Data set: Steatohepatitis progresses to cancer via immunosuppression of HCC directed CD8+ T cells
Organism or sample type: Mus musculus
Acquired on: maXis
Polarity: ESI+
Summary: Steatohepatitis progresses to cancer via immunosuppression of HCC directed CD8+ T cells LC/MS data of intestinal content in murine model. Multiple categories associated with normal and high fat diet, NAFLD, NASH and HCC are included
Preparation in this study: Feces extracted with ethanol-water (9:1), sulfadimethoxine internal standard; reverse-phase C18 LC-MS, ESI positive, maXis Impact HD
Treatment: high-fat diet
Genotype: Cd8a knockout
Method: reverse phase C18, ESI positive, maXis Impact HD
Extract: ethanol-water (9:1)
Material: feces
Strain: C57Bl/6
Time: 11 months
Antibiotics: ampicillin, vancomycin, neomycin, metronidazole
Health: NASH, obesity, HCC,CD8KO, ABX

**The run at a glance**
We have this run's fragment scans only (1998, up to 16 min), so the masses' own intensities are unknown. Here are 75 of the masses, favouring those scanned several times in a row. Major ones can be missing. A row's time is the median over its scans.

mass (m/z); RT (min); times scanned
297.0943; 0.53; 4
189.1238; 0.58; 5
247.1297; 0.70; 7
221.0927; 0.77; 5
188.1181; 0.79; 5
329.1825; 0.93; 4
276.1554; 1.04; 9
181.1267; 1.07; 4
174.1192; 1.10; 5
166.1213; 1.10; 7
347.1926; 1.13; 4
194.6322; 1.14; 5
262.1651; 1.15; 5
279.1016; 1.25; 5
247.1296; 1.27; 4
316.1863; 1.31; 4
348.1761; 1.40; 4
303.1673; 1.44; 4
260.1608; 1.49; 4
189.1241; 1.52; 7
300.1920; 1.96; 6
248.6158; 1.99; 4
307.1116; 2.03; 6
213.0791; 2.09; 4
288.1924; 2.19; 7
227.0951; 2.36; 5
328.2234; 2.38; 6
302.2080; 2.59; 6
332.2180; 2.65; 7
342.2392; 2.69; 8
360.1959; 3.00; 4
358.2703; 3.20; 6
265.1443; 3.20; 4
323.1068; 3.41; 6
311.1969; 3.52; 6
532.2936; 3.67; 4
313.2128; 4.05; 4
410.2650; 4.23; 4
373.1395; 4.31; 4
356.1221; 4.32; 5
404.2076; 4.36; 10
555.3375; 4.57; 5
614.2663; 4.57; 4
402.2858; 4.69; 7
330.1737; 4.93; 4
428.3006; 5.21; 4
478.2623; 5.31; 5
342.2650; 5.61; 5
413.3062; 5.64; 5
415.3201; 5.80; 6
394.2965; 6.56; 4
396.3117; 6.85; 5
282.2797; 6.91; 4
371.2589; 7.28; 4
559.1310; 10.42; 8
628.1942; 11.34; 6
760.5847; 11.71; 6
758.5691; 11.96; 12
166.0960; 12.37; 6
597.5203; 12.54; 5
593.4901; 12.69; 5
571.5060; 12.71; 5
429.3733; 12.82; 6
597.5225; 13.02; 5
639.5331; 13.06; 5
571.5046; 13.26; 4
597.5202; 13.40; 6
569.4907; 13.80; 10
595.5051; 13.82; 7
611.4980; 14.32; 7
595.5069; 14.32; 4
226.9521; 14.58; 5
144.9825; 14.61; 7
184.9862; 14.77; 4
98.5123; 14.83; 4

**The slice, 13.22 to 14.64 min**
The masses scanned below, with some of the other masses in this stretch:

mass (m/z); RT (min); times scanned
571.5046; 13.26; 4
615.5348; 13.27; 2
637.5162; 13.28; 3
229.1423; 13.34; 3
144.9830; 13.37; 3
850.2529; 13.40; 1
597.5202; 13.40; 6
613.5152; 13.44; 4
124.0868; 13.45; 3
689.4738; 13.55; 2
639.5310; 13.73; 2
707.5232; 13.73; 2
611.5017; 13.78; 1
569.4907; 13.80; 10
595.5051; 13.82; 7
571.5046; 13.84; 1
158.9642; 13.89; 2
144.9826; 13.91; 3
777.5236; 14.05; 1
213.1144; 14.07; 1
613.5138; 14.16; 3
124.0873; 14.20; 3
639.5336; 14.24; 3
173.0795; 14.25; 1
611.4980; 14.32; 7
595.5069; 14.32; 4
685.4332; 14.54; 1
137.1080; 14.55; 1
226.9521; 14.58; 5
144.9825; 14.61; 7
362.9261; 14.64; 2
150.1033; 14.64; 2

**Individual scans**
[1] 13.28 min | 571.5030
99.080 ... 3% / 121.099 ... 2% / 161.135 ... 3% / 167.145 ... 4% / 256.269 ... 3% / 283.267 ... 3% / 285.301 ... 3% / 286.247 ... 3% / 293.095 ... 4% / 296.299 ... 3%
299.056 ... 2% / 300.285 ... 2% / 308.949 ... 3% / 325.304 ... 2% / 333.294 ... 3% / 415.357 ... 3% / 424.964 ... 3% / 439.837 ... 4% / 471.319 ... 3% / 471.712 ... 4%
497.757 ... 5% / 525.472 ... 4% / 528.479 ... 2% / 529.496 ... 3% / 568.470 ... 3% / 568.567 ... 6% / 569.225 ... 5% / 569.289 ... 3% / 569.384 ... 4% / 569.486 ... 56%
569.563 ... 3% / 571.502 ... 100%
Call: By mass alone: 167.145 C11H19O+. Candidate ion formulas, none certain: C33H67N2O5+ 0.09.

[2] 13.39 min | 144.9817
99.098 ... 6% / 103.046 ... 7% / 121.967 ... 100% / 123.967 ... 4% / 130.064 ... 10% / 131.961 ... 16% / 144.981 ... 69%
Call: Reads as inorganic or metal-containing ion.

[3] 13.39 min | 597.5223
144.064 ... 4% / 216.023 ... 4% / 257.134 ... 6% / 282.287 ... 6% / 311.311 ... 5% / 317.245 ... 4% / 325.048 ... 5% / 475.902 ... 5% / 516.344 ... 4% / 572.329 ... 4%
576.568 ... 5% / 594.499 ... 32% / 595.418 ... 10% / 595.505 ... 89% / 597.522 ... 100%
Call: Candidate ion formulas, none certain: C35H69N2O5+ 0.09.

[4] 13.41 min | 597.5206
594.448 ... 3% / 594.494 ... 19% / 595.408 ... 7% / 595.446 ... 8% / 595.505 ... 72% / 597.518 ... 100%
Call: Candidate ion formulas, none certain: C35H69N2O5+ 0.12.

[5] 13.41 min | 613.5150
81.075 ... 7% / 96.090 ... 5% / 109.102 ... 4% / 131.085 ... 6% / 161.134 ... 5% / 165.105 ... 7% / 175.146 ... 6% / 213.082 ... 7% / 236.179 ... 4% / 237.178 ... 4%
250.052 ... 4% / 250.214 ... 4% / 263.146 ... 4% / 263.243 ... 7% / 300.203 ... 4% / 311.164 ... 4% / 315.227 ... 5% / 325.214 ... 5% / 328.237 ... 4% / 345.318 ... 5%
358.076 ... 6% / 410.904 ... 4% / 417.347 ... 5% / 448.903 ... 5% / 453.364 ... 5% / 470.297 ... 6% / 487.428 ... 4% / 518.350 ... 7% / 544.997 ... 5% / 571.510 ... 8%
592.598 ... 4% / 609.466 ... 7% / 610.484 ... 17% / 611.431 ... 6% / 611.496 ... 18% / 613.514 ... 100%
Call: Tentative composition C38H70NaO4+. Another ion of the same compound would help confirm this.

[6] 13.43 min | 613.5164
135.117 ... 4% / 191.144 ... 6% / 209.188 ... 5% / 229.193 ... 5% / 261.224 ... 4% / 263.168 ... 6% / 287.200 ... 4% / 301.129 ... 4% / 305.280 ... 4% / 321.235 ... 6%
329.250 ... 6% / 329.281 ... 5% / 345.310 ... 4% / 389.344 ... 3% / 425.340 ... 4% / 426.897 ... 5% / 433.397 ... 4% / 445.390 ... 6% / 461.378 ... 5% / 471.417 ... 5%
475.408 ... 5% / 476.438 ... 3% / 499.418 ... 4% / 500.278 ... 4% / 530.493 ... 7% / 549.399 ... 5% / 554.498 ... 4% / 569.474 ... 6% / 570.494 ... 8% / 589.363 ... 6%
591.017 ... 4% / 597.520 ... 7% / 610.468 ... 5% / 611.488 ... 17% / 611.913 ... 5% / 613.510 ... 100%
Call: Tentative composition C38H70NaO4+. Another ion of the same compound would help confirm this.

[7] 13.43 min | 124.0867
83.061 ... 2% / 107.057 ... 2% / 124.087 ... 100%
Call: Ion formula C6H10N3+; adduct and structure open. This scan alone may not settle the call.

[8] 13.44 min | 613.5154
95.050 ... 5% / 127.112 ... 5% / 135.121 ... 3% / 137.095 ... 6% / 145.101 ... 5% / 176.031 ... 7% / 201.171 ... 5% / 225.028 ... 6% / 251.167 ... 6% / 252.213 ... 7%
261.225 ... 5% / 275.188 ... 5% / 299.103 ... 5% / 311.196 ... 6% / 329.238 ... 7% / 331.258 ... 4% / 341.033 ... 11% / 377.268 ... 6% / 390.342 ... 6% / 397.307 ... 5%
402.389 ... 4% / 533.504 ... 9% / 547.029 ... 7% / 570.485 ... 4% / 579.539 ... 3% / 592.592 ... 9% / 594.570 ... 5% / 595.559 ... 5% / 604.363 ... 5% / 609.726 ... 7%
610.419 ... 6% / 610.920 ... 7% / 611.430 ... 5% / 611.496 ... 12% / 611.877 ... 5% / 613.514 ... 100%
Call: Tentative composition C38H70NaO4+. Another ion of the same compound would help confirm this.

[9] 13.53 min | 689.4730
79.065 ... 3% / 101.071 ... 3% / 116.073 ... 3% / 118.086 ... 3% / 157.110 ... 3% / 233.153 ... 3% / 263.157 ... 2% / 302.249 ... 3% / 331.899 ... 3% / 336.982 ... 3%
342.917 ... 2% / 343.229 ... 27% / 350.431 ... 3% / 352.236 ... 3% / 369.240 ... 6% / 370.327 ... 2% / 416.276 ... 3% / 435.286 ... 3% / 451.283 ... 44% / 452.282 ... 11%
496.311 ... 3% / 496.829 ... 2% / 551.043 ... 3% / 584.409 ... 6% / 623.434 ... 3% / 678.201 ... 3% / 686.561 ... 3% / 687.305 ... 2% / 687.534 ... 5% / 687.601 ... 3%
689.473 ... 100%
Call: By mass alone: 118.086 C5H12NO2+, 101.071 C4H9N2O+.

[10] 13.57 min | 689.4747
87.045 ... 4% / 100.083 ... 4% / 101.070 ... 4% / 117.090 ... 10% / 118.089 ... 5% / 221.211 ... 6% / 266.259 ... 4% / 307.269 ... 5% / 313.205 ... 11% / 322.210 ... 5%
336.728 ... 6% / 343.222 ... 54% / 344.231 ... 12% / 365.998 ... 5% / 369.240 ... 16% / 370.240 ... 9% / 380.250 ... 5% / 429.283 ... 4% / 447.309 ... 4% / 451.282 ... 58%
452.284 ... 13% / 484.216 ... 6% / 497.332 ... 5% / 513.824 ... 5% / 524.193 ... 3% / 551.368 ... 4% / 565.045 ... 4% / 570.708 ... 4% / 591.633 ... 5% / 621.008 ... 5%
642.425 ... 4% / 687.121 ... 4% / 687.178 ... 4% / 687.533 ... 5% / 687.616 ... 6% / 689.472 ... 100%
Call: By mass alone: 101.070 C4H9N2O+, 87.045 C4H7O2+.

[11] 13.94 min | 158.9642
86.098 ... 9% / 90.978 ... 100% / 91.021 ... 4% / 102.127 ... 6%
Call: Reads as salt cluster ion.

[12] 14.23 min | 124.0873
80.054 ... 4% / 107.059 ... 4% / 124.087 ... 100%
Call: Ion formula C6H10N3+; adduct and structure open. This scan alone may not settle the call.

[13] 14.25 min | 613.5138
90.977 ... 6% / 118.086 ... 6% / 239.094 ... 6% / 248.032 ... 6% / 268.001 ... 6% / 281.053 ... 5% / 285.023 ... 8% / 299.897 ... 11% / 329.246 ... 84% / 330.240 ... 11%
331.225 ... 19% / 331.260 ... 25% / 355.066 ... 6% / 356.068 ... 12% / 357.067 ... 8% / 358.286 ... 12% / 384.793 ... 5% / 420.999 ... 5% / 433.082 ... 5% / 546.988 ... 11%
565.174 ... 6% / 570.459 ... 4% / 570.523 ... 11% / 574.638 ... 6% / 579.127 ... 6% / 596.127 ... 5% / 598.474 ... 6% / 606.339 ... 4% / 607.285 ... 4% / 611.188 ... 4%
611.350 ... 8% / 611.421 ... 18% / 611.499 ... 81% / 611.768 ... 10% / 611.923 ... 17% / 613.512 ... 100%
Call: Tentative composition C40H69O4+. This scan alone may not settle the call.

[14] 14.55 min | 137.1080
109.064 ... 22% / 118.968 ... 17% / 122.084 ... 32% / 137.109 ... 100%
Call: Ion C8H13N2+, likely [M+H]+ of C8H12N2; structure open.

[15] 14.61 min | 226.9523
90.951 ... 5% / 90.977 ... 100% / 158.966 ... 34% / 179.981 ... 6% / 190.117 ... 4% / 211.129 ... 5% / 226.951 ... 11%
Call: Reads as salt cluster ion.

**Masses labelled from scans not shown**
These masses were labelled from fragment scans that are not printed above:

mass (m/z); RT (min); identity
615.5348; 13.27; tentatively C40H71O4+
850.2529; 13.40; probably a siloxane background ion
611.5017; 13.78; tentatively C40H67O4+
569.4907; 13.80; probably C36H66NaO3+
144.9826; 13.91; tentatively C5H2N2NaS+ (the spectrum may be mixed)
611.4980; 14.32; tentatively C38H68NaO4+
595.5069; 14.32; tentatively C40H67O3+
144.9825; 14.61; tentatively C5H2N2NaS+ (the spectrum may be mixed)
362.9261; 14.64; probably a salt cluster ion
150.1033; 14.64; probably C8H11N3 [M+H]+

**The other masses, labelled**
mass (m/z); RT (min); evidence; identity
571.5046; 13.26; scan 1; unknown
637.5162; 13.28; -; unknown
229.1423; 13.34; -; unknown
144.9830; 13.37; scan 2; probably an inorganic or metal-containing ion
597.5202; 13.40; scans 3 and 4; unknown
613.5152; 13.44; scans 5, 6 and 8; tentatively C38H70NaO4+
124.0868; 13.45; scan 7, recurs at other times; probably C6H10N3+ (perhaps background, or a peak's tail)
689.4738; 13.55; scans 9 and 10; unknown
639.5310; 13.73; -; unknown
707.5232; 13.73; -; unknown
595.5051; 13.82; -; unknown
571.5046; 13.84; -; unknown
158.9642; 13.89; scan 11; probably a salt cluster ion
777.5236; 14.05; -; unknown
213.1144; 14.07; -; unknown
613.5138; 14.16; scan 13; tentatively C40H69O4+
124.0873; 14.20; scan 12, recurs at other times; probably C6H10N3+ (perhaps background, or a peak's tail)
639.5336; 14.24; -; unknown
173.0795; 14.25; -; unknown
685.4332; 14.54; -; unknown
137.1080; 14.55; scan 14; probably C8H12N2 [M+H]+
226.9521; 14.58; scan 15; probably a salt cluster ion